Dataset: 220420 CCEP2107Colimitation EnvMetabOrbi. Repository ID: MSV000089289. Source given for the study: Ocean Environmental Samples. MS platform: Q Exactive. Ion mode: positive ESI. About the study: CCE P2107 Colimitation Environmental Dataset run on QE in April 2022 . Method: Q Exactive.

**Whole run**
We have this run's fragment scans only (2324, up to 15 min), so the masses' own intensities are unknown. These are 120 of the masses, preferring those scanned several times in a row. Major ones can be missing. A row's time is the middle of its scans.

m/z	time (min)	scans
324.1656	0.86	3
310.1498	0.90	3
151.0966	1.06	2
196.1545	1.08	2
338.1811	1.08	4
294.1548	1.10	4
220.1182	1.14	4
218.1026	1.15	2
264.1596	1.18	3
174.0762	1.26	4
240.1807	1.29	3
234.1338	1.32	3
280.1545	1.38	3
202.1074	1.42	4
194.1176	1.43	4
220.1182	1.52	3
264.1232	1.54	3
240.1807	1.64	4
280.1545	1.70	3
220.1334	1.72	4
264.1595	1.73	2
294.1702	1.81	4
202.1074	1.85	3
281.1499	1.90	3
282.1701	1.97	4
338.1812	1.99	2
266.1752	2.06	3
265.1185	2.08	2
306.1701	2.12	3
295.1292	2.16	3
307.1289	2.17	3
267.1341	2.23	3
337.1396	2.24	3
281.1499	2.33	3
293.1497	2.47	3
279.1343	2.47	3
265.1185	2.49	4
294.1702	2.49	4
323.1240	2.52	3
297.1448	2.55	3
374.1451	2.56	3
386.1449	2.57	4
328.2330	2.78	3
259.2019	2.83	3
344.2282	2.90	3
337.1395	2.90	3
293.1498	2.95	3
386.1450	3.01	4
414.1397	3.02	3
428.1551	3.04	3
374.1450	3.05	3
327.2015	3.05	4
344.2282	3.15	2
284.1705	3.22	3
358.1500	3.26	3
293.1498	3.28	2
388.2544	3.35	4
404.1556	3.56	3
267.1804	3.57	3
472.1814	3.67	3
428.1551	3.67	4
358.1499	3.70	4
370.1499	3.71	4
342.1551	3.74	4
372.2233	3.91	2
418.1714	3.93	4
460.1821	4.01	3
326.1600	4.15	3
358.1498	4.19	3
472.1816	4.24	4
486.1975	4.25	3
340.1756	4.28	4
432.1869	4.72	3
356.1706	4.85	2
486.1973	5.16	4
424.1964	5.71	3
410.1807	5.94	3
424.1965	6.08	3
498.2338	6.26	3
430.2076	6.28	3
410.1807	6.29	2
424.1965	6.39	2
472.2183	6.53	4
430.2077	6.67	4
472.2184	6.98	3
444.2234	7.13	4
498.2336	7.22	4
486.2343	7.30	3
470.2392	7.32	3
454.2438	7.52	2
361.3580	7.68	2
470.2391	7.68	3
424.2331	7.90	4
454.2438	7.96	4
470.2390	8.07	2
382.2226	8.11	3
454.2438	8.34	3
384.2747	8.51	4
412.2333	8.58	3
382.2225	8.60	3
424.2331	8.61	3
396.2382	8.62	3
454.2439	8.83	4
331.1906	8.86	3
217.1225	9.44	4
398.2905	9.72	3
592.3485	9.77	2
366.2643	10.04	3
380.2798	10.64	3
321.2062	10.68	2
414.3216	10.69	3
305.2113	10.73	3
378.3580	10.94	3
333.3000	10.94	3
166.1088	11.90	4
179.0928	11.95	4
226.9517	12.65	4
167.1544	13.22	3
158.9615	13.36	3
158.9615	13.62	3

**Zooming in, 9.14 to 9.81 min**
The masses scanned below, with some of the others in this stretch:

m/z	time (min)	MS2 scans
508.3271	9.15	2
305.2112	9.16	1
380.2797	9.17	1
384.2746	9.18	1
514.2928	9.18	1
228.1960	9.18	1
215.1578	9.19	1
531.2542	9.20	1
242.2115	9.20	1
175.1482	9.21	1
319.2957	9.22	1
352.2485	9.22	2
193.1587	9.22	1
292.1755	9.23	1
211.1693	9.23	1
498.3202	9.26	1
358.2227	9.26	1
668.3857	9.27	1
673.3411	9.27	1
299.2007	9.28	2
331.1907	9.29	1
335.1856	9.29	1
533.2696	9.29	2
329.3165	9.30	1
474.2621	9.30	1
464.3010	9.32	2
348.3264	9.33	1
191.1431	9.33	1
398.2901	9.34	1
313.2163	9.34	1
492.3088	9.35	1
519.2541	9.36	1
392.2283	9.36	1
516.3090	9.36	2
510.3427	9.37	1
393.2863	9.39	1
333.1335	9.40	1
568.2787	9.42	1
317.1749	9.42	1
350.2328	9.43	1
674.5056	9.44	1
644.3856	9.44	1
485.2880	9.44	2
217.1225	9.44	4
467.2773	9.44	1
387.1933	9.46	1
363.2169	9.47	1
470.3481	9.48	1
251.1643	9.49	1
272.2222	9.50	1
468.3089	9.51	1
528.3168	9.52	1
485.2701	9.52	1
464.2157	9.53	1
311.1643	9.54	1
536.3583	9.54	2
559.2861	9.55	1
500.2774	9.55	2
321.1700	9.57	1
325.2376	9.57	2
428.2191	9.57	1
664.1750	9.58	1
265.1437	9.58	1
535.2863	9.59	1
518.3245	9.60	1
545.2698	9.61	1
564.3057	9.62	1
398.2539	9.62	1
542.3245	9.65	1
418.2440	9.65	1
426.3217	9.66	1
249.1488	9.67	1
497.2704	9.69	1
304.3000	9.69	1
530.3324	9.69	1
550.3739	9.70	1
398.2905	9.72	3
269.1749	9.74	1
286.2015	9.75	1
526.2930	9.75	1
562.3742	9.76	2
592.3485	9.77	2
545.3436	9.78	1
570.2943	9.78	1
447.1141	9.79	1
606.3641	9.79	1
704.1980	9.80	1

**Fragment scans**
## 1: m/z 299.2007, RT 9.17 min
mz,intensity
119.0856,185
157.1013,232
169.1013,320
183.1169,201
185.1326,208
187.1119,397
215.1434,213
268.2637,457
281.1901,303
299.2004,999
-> The ion is C20H27O2+.
Fragment ions:
  m/z 119.0856 C9H11+
  m/z 157.1013 C12H13+
  m/z 169.1013 C13H13+
  m/z 183.1169 C14H15+
  m/z 185.1326 C14H17+
  m/z 187.1119 C13H15O+
  m/z 215.1434 C15H19O+
  m/z 281.1901 C20H25O+
  m/z 299.2004 precursor

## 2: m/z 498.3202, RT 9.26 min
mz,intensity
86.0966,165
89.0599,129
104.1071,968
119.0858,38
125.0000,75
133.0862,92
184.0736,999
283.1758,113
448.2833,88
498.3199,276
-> Tentatively the lipid LPC 15:0;O (C23H48NO8P, [M+H]+).
Fragment ions:
  m/z 86.0966 C5H12N+
  m/z 89.0599 C4H9O2+
  m/z 104.1071 C5H14NO+
  m/z 125.0000 C2H6O4P+
  m/z 133.0862 C6H13O3+
  m/z 184.0736 C5H15NO4P+
  m/z 448.2833 C22H43NO6P+
  m/z 498.3199 precursor

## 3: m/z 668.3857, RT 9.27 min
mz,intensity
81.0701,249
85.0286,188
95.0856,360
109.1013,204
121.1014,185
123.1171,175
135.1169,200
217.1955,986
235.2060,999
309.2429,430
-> Tentative composition C31H58NO14+.
Fragment ions:
  m/z 81.0701 C6H9+
  m/z 85.0286 C4H5O2+
  m/z 95.0856 C7H11+
  m/z 109.1013 C8H13+
  m/z 121.1014 C9H13+
  m/z 123.1171 C9H15+
  m/z 135.1169 C10H15+
  m/z 217.1955 C16H25+
  m/z 235.2060 C16H27O+
  m/z 309.2429 C19H33O3+

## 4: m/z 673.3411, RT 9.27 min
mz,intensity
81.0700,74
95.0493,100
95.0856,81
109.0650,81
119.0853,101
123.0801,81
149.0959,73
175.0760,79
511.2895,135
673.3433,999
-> Tentative composition C31H54NaO14+.
Fragment ions:
  m/z 81.0700 C6H9+
  m/z 95.0493 C6H7O+
  m/z 95.0856 C7H11+
  m/z 109.0650 C7H9O+
  m/z 119.0853 C9H11+
  m/z 123.0801 C8H11O+
  m/z 149.0959 C10H13O+
  m/z 175.0760 C11H11O2+
  m/z 673.3433 precursor

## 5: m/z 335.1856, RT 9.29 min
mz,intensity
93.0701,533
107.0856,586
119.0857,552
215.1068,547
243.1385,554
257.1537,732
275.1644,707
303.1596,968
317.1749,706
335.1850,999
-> The ion is C19H27O5+. A better scan would help confirm this.
Fragment ions:
  m/z 93.0701 C7H9+
  m/z 107.0856 C8H11+
  m/z 119.0857 C9H11+
  m/z 215.1068 C14H15O2+
  m/z 243.1385 C16H19O2+
  m/z 257.1537 C17H21O2+
  m/z 275.1644 C17H23O3+
  m/z 303.1596 C18H23O4+
  m/z 317.1749 C19H25O4+
  m/z 335.1850 precursor

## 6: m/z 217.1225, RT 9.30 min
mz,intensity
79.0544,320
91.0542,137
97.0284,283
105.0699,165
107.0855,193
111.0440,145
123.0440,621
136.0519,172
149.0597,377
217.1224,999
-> The ion is C14H17O2+.
Fragment ions:
  m/z 79.0544 C6H7+
  m/z 91.0542 C7H7+
  m/z 97.0284 C5H5O2+
  m/z 105.0699 C8H9+
  m/z 107.0855 C8H11+
  m/z 111.0440 C6H7O2+
  m/z 123.0440 C7H7O2+
  m/z 136.0519 C8H8O2+•
  m/z 149.0597 C9H9O2+
  m/z 217.1224 precursor

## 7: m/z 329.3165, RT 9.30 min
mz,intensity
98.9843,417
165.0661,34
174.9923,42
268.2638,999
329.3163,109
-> Tentatively N,N-dimethyl-3-(tetradecanoylamino)propan-1-amine oxide, CCCCCCCCCCCCCC(=O)NCCC[N+](C)(C)[O-] or a related isomer (C19H40N2O2, [M+H]+). Class: Fatty Acyls.
Fragment ions:
  m/z 268.2638 C17H34NO+
  m/z 329.3163 precursor

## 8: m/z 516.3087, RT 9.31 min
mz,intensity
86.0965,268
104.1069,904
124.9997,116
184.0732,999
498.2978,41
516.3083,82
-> [M+H]+ of LPC 18:4, C26H46NO7P (rule-based lipid annotation).
Fragment ions:
  m/z 86.0965 C5H12N+
  m/z 104.1069 C5H14NO+
  m/z 124.9997 C2H6O4P+
  m/z 184.0732 C5H15NO4P+
  m/z 498.2978 C26H45NO6P+
  m/z 516.3083 precursor

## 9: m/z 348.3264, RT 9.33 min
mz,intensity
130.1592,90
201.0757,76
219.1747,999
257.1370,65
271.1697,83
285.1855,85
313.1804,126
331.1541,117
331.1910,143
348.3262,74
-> Tentative composition C23H42NO+. Class: Benzene and substituted derivatives.
Fragment ions:
  m/z 130.1592 C8H20N+
  m/z 219.1747 C15H23O+
  m/z 348.3262 precursor

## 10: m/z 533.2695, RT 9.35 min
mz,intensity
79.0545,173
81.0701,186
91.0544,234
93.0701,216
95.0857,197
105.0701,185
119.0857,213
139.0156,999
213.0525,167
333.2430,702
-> Small ions: 119.0857 C9H11+, 105.0701 C8H9+, 95.0857 C7H11+, 93.0701 C7H9+, 91.0544 C7H7+, 81.0701 C6H9+, 79.0545 C6H7+. Possible markers: 91.0544 (benzyl or tropylium). No confident formula. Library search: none.

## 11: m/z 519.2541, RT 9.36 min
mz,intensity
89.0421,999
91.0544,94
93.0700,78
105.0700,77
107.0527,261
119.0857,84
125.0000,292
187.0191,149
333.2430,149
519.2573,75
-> Tentative composition C25H44O7PS+.
Fragment ions:
  m/z 89.0421 C4H9S+
  m/z 91.0544 C7H7+
  m/z 93.0700 C7H9+
  m/z 105.0700 C8H9+
  m/z 107.0527 C4H11OS+
  m/z 119.0857 C9H11+
  m/z 125.0000 C2H6O4P+
  m/z 187.0191 C4H12O4PS+
  m/z 333.2430 C21H33O3+
  m/z 519.2573 precursor

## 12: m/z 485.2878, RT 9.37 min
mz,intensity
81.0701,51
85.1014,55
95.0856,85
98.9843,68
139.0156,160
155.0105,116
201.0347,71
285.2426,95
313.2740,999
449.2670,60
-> Level 3: C22H45O9P | [M+H]+ | LPG 16:0 or isomer. Compound class: lysophosphatidylglycerol.
Fragment ions:
  m/z 155.0105 C3H8O5P+
  m/z 313.2740 C19H37O3+
  m/z 449.2670 C22H42O7P+

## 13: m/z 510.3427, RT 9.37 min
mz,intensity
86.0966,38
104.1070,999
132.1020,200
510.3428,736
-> [M+H]+ of C28H47NO7; probably LDGCC 18:4, CCC=CCC=CCC=CCC=CCCCCC(=O)OCC(O)COC(OCC[N+](C)(C)C)C(=O)[O-] or a near isomer. Class: Fatty Acyls.
Fragment ions:
  m/z 104.1070 C5H14NO+
  m/z 132.1020 C6H14NO2+
  m/z 510.3428 precursor

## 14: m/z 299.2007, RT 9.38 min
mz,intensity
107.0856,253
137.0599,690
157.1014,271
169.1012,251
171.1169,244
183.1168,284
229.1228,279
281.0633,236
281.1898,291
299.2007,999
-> The ion is C20H27O2+.
Fragment ions:
  m/z 107.0856 C8H11+
  m/z 137.0599 C8H9O2+
  m/z 157.1014 C12H13+
  m/z 169.1012 C13H13+
  m/z 171.1169 C13H15+
  m/z 183.1168 C14H15+
  m/z 229.1228 C15H17O2+
  m/z 281.1898 C20H25O+
  m/z 299.2007 precursor

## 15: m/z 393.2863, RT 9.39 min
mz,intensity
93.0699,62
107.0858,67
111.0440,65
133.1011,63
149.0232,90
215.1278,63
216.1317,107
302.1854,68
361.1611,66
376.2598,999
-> Tentative composition C21H37N4O3+.
Fragment ions:
  m/z 93.0699 C7H9+
  m/z 107.0858 C8H11+
  m/z 111.0440 C6H7O2+
  m/z 133.1011 C10H13+
  m/z 149.0232 C8H5O3+
  m/z 376.2598 C21H34N3O3+

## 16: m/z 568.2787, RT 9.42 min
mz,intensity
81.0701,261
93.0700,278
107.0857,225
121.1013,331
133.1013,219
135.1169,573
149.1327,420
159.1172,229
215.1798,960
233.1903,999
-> Tentatively the lipid SQMG 16:3 (C25H42O11S, [M+NH4]+).
Fragment ions:
  m/z 81.0701 C6H9+
  m/z 93.0700 C7H9+
  m/z 107.0857 C8H11+
  m/z 121.1013 C9H13+
  m/z 133.1013 C10H13+
  m/z 135.1169 C10H15+
  m/z 149.1327 C11H17+
  m/z 159.1172 C12H15+
  m/z 215.1798 C16H23+
  m/z 233.1903 C16H25O+

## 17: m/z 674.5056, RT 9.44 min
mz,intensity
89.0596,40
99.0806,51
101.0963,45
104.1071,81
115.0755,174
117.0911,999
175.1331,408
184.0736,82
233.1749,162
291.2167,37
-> [M+NH4]+ of C33H68O12; probably PPG (11), CC(O)COC(C)COC(C)COC(C)COC(C)COC(C)COC(C)COC(C)COC(C)COC(C)COC(C)CO or a near isomer. Class: Organooxygen compounds.
Possible structures for C33H68O12 [M+NH4]+ (probability):
  PPG (11), CC(O)COC(C)COC(C)COC(C)COC(C)COC(C)COC(C)COC(C)COC(C)COC(C)COC(C)CO (0.43)
  not listed (0.57)
Fragment ions:
  m/z 99.0806 C6H11O+
  m/z 101.0963 C6H13O+
  m/z 115.0755 C6H11O2+
  m/z 117.0911 C6H13O2+
  m/z 175.1331 C9H19O3+
  m/z 233.1749 C12H25O4+

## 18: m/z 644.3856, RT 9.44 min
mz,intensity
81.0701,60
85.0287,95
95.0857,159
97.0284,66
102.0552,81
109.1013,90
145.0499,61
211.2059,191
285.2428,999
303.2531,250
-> Tentative composition C29H58NO14+.
Fragment ions:
  m/z 81.0701 C6H9+
  m/z 85.0287 C4H5O2+
  m/z 95.0857 C7H11+
  m/z 97.0284 C5H5O2+
  m/z 109.1013 C8H13+
  m/z 145.0499 C6H9O4+
  m/z 211.2059 C14H27O+
  m/z 285.2428 C17H33O3+
  m/z 303.2531 C17H35O4+

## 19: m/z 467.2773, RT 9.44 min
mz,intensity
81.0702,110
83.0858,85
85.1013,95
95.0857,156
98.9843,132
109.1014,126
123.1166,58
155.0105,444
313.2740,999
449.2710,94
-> Appears at about the same time as scan 12, and together they fit one molecule, C22H45O9P, as [M+H]+ there and [M+H-H2O]+ here. So this ion is probably C22H44O8P+.
Fragment ions:
  m/z 81.0702 C6H9+
  m/z 83.0858 C6H11+
  m/z 85.1013 C6H13+
  m/z 95.0857 C7H11+
  m/z 98.9843 H4O4P+
  m/z 109.1014 C8H13+
  m/z 123.1166 C9H15+
  m/z 155.0105 C3H8O5P+
  m/z 313.2740 C19H37O3+

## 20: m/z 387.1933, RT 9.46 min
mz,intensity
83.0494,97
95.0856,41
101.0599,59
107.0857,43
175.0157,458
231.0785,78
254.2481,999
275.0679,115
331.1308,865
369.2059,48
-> Ion C21H27N2O5+, likely [M+H]+ of C21H26N2O5; structure open. Much of the strong signal is not assigned to this ion.

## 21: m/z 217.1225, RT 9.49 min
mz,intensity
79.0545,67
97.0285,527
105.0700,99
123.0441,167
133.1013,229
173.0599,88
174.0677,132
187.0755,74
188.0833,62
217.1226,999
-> The ion is C14H17O2+.
Fragment ions:
  m/z 79.0545 C6H7+
  m/z 97.0285 C5H5O2+
  m/z 105.0700 C8H9+
  m/z 123.0441 C7H7O2+
  m/z 133.1013 C10H13+
  m/z 173.0599 C11H9O2+
  m/z 174.0677 C11H10O2+•
  m/z 187.0755 C12H11O2+
  m/z 188.0833 C12H12O2+•
  m/z 217.1226 precursor

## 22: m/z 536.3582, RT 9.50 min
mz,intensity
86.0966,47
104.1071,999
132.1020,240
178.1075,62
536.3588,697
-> [M+H]+ of C30H49NO7; probably LDGCC 20:5, CCC=CCC=CCC=CCC=CCC=CCCCC(=O)OCC(O)COC(OCC[N+](C)(C)C)C(=O)[O-] or a near isomer. A better scan would help confirm this.
Possible structures for C30H49NO7 [M+H]+ (probability):
  LDGCC 20:5, CCC=CCC=CCC=CCC=CCC=CCCCC(=O)OCC(O)COC(OCC[N+](C)(C)C)C(=O)[O-] (0.23)
  not listed (0.77)
Fragment ions:
  m/z 86.0966 C5H12N+
  m/z 104.1071 C5H14NO+
  m/z 132.1020 C6H14NO2+
  m/z 178.1075 C7H16NO4+
  m/z 536.3588 precursor

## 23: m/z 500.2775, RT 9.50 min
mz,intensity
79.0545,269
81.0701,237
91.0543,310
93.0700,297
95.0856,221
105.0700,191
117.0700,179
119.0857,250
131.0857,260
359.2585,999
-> [M+H]+ of LPE 20:5, C25H42NO7P (rule-based lipid annotation).
Fragment ions:
  m/z 79.0545 C6H7+
  m/z 81.0701 C6H9+
  m/z 91.0543 C7H7+
  m/z 93.0700 C7H9+
  m/z 95.0856 C7H11+
  m/z 105.0700 C8H9+
  m/z 117.0700 C9H9+
  m/z 119.0857 C9H11+
  m/z 131.0857 C10H11+
  m/z 359.2585 C23H35O3+

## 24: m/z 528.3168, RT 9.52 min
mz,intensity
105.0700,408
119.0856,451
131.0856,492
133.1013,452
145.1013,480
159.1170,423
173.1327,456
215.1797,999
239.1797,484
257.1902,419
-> Tentative composition C27H46NO9+.
Fragment ions:
  m/z 105.0700 C8H9+
  m/z 119.0856 C9H11+
  m/z 131.0856 C10H11+
  m/z 133.1013 C10H13+
  m/z 145.1013 C11H13+
  m/z 159.1170 C12H15+
  m/z 173.1327 C13H17+
  m/z 215.1797 C16H23+
  m/z 239.1797 C18H23+
  m/z 257.1902 C18H25O+

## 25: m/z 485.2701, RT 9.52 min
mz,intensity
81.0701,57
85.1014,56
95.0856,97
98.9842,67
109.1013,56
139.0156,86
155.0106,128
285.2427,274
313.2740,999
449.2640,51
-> Small ions: 109.1013 C8H13+, 95.0856 C7H11+, 85.1014 C6H13+, 81.0701 C6H9+. No confident formula. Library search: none.

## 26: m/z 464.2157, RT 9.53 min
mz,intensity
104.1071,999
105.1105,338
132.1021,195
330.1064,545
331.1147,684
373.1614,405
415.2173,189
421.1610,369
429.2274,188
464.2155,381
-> Ion C30H30N3S+, likely [M+H]+ of C30H29N3S; structure open. A better scan would help confirm this.
Fragment ions:
  m/z 330.1064 C20H16N3S+
  m/z 331.1147 C20H17N3S+•
  m/z 373.1614 C23H23N3S+•
  m/z 415.2173 C30H27N2+
  m/z 421.1610 C27H23N3S+•
  m/z 464.2155 precursor

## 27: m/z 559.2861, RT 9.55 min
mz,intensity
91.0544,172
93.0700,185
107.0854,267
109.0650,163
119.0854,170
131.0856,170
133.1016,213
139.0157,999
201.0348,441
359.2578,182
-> Tentative composition C28H48O7PS+.
Fragment ions:
  m/z 91.0544 C7H7+
  m/z 93.0700 C7H9+
  m/z 107.0854 C8H11+
  m/z 109.0650 C7H9O+
  m/z 119.0854 C9H11+
  m/z 131.0856 C10H11+
  m/z 133.1016 C10H13+
  m/z 139.0157 C3H8O4P+
  m/z 201.0348 C5H14O4PS+
  m/z 359.2578 C23H35O3+

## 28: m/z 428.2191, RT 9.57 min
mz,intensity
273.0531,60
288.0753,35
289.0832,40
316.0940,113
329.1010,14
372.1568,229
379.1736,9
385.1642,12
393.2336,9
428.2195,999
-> Likely metal adduct ion.

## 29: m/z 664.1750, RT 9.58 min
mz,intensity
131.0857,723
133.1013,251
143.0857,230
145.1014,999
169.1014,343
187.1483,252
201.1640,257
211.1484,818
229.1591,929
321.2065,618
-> Small ions: 169.1014 C13H13+, 145.1014 C11H13+, 143.0857 C11H11+, 133.1013 C10H13+, 131.0857 C10H11+. No confident formula. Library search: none.

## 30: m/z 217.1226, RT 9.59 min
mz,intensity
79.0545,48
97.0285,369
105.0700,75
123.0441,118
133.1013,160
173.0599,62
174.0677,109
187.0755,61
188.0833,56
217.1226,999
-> The ion is C14H17O2+.
Fragment ions:
  m/z 79.0545 C6H7+
  m/z 97.0285 C5H5O2+
  m/z 105.0700 C8H9+
  m/z 123.0441 C7H7O2+
  m/z 133.1013 C10H13+
  m/z 173.0599 C11H9O2+
  m/z 174.0677 C11H10O2+•
  m/z 187.0755 C12H11O2+
  m/z 188.0833 C12H12O2+•
  m/z 217.1226 precursor

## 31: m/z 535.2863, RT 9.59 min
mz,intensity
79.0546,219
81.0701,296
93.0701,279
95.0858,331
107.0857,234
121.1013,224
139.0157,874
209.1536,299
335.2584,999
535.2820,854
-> Small ions: 121.1013 C9H13+, 107.0857 C8H11+, 95.0858 C7H11+, 93.0701 C7H9+, 81.0701 C6H9+, 79.0546 C6H7+. No confident formula. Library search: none.

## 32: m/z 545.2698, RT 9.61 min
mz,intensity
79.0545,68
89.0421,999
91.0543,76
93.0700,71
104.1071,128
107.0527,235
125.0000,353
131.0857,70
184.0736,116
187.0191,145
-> Small ions: 131.0857 C10H11+, 104.1071 C5H14NO+, 93.0700 C7H9+, 91.0543 C7H7+, 79.0545 C6H7+. No confident formula. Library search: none.

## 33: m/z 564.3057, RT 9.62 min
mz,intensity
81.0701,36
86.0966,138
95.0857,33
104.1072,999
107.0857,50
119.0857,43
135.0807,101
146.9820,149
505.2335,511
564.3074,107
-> Likely the lipid LPC 20:5 (C28H48NO7P, [M+Na]+).
Fragment ions:
  m/z 86.0966 C5H12N+
  m/z 104.1072 C5H14NO+
  m/z 107.0857 C8H11+
  m/z 119.0857 C9H11+
  m/z 135.0807 C9H11O+
  m/z 146.9820 C2H5NaO4P+
  m/z 505.2335 C25H39NaO7P+
  m/z 564.3074 precursor

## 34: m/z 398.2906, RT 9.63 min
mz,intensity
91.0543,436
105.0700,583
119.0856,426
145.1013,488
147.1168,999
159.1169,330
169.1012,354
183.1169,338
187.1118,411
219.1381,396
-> Ion C22H40NO5+, likely [M+NH4]+ of C22H36O5; structure open.
Fragment ions:
  m/z 91.0543 C7H7+
  m/z 105.0700 C8H9+
  m/z 119.0856 C9H11+
  m/z 145.1013 C11H13+
  m/z 147.1168 C11H15+
  m/z 159.1169 C12H15+
  m/z 169.1012 C13H13+
  m/z 183.1169 C14H15+
  m/z 187.1118 C13H15O+

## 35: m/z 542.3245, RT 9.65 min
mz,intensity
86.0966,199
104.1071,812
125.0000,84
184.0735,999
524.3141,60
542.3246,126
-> Appears at about the same time as scan 33, and the two masses fit one molecule, C28H48NO7P, as [M+Na]+ there and [M+H]+ here. Level 3: LPC 20:5 | C28H48NO7P | [M+H]+.
Fragment ions:
  m/z 86.0966 C5H12N+
  m/z 104.1071 C5H14NO+
  m/z 125.0000 C2H6O4P+
  m/z 184.0735 C5H15NO4P+
  m/z 524.3141 C28H47NO6P+
  m/z 542.3246 precursor

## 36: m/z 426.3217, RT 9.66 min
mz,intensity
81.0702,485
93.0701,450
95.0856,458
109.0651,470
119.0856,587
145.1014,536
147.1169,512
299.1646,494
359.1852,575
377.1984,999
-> Ion C24H44NO5+, likely [M+NH4]+ of C24H40O5; structure open.
Fragment ions:
  m/z 81.0702 C6H9+
  m/z 93.0701 C7H9+
  m/z 95.0856 C7H11+
  m/z 109.0651 C7H9O+
  m/z 119.0856 C9H11+
  m/z 145.1014 C11H13+
  m/z 147.1169 C11H15+

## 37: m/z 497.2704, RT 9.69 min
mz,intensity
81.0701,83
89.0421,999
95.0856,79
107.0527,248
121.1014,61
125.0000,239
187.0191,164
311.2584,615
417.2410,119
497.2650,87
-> Small ions: 121.1014 C9H13+, 95.0856 C7H11+, 81.0701 C6H9+. Ranked ion formulas (unconfirmed): C28H42NaO4S+ 0.11. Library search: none.

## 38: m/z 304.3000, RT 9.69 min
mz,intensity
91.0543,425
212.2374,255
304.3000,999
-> [M]+ of C21H38N: Benzododecinium, CCCCCCCCCCCC[N+](C)(C)Cc1ccccc1, or an isomer much like it. Class: Benzene and substituted derivatives.
Fragment ions:
  m/z 91.0543 C7H7+
  m/z 212.2374 C14H30N+
  m/z 304.3000 precursor

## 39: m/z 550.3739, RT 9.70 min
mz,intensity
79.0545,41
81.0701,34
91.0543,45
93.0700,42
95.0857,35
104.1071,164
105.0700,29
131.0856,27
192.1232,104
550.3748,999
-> Tentative composition C31H52NO7+.
Fragment ions:
  m/z 79.0545 C6H7+
  m/z 81.0701 C6H9+
  m/z 91.0543 C7H7+
  m/z 93.0700 C7H9+
  m/z 95.0857 C7H11+
  m/z 104.1071 C5H14NO+
  m/z 105.0700 C8H9+
  m/z 131.0856 C10H11+
  m/z 192.1232 C8H18NO4+
  m/z 550.3748 precursor

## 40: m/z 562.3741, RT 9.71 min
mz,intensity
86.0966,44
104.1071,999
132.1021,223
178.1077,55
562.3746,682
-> Tentative composition C32H52NO7+. Class: Glycerolipids.
Fragment ions:
  m/z 86.0966 C5H12N+
  m/z 104.1071 C5H14NO+
  m/z 132.1021 C6H14NO2+
  m/z 178.1077 C7H16NO4+
  m/z 562.3746 precursor

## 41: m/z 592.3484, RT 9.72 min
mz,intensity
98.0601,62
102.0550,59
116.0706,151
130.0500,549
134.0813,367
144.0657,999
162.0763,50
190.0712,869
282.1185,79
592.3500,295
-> Tentative composition C32H50NO9+. A better scan would help confirm this.
Fragment ions:
  m/z 98.0601 C5H8NO+
  m/z 102.0550 C4H8NO2+
  m/z 116.0706 C5H10NO2+
  m/z 130.0500 C5H8NO3+
  m/z 134.0813 C5H12NO3+
  m/z 144.0657 C6H10NO3+
  m/z 162.0763 C6H12NO4+
  m/z 190.0712 C7H12NO5+
  m/z 282.1185 C10H20NO8+
  m/z 592.3500 precursor

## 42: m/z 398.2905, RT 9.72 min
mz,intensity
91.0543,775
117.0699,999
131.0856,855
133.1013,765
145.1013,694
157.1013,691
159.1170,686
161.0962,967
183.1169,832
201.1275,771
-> The ion is C22H40NO5+.
Fragment ions:
  m/z 91.0543 C7H7+
  m/z 117.0699 C9H9+
  m/z 131.0856 C10H11+
  m/z 133.1013 C10H13+
  m/z 145.1013 C11H13+
  m/z 157.1013 C12H13+
  m/z 159.1170 C12H15+
  m/z 161.0962 C11H13O+
  m/z 183.1169 C14H15+
  m/z 201.1275 C14H17O+

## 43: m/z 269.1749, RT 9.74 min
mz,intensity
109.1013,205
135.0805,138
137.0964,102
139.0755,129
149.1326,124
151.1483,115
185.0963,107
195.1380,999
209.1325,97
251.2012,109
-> Ion C15H25O4+, likely [M+H]+ of C15H24O4; structure open.
Fragment ions:
  m/z 109.1013 C8H13+
  m/z 135.0805 C9H11O+
  m/z 137.0964 C9H13O+
  m/z 139.0755 C8H11O2+
  m/z 149.1326 C11H17+
  m/z 151.1483 C11H19+
  m/z 185.0963 C13H13O+
  m/z 195.1380 C12H19O2+

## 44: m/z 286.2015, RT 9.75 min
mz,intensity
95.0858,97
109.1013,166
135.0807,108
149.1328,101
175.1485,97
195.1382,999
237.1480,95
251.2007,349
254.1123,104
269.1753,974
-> Elutes with scan 43, and the two masses fit one molecule, C15H24O4, as [M+H]+ there and [M+NH4]+ here. That would make the ion C15H28NO4+.
Fragment ions:
  m/z 95.0858 C7H11+
  m/z 109.1013 C8H13+
  m/z 135.0807 C9H11O+
  m/z 149.1328 C11H17+
  m/z 175.1485 C13H19+
  m/z 195.1382 C12H19O2+
  m/z 237.1480 C14H21O3+
  m/z 269.1753 C15H25O4+

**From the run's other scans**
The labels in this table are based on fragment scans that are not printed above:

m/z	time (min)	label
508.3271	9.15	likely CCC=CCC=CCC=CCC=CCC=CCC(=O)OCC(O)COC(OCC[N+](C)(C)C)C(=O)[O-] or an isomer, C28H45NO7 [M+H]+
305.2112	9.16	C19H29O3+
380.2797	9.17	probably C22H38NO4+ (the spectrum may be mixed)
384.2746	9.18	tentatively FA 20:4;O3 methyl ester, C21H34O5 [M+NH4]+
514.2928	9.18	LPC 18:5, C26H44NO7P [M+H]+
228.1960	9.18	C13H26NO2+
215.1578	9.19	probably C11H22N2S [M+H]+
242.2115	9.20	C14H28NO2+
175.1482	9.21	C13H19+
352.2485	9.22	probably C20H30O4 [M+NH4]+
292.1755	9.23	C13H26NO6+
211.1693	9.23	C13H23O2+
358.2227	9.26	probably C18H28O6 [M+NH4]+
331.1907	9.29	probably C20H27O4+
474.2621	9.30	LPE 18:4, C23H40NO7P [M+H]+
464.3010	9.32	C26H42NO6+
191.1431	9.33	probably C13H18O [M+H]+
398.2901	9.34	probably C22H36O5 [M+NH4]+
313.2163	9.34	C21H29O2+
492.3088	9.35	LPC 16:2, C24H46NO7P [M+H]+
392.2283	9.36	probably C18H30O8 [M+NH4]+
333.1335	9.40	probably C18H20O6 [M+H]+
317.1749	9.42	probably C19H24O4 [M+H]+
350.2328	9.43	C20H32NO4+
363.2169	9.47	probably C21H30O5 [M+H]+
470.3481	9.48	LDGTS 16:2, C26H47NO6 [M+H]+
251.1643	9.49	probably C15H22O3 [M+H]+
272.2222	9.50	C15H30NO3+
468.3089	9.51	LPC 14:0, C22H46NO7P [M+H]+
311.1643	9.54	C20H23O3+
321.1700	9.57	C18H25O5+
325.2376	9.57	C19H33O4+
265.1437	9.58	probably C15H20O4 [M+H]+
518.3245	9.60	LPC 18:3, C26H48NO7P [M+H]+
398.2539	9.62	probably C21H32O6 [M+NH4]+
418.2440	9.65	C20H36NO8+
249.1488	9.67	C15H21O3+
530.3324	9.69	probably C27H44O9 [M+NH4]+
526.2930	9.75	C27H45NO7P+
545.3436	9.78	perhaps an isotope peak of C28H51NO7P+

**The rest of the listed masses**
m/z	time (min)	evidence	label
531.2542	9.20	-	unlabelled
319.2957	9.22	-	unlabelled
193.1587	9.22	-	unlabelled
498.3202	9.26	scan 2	tentatively LPC 15:0;O, C23H48NO8P [M+H]+
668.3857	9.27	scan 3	tentatively C31H58NO14+
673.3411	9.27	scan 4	tentatively C31H54NaO14+
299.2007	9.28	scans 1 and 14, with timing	probably [M+H-2H2O]+ of the molecule that gives 352.2485 (C20H30O4)
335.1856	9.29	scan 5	probably C19H27O5+
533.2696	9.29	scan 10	unlabelled
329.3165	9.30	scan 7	tentatively N,N-dimethyl-3-(tetradecanoylamino)propan-1-amine oxide or an isomer, C19H40N2O2 [M+H]+, usually a lab contaminant
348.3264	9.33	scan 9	tentatively C23H42NO+
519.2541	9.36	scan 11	tentatively C25H44O7PS+
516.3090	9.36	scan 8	LPC 18:4, C26H46NO7P [M+H]+
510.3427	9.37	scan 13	likely LDGCC 18:4 or an isomer, C28H47NO7 [M+H]+
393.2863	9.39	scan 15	tentatively C21H37N4O3+
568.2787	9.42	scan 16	tentatively SQMG 16:3, C25H42O11S [M+NH4]+
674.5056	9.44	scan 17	likely PPG (11) or an isomer, C33H68O12 [M+NH4]+, usually a lab contaminant
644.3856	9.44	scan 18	tentatively C29H58NO14+
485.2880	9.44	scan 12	tentatively LPG 16:0 or an isomer, C22H45O9P [M+H]+
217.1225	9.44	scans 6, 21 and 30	C14H17O2+
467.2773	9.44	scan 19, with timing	probably [M+H-H2O]+ of the molecule that gives 485.2880 (tentatively LPG 16:0 or an isomer)
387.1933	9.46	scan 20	probably C21H26N2O5 [M+H]+ (the spectrum may be mixed)
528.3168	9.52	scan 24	tentatively C27H46NO9+
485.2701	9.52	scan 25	unlabelled
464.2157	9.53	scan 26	probably C30H29N3S [M+H]+
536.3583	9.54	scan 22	likely LDGCC 20:5 or an isomer, C30H49NO7 [M+H]+
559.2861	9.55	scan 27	tentatively C28H48O7PS+
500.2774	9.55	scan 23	LPE 20:5, C25H42NO7P [M+H]+
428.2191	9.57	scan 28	probably a metal adduct ion
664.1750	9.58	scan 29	unlabelled
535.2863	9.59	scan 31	unlabelled
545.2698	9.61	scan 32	unlabelled
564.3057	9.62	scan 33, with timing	probably [M+Na]+ of the molecule that gives 542.3245 (LPC 20:5)
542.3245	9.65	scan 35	LPC 20:5, C28H48NO7P [M+H]+
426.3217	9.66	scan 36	probably C24H40O5 [M+NH4]+
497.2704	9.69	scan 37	unlabelled
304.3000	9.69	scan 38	Benzododecinium or an isomer, C21H38N [M]+, usually a lab contaminant
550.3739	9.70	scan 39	tentatively C31H52NO7+
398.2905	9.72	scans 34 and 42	probably C22H36O5 [M+NH4]+
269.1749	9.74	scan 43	probably C15H24O4 [M+H]+
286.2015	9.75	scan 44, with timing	probably [M+NH4]+ of the molecule that gives 269.1749 (C15H24O4)
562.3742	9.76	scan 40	tentatively C32H52NO7+
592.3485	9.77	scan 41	tentatively C32H50NO9+
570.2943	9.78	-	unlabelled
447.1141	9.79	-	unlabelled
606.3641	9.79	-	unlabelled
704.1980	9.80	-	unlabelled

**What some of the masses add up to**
- At 9.22 min, 2 masses probably come from one molecule, C20H30O4: 352.2485 [M+NH4]+ and 299.2007 [M+H-2H2O]+.
- At 9.44 min, 2 masses probably come from one molecule, tentatively LPG 16:0 or an isomer (C22H45O9P): 485.2880 [M+H]+ and 467.2773 [M+H-H2O]+.
- At 9.65 min, 2 masses probably come from one molecule, LPC 20:5 (C28H48NO7P): 542.3245 [M+H]+ and 564.3057 [M+Na]+.
- At 9.74 min, 2 masses probably come from one molecule, C15H24O4: 269.1749 [M+H]+ and 286.2015 [M+NH4]+.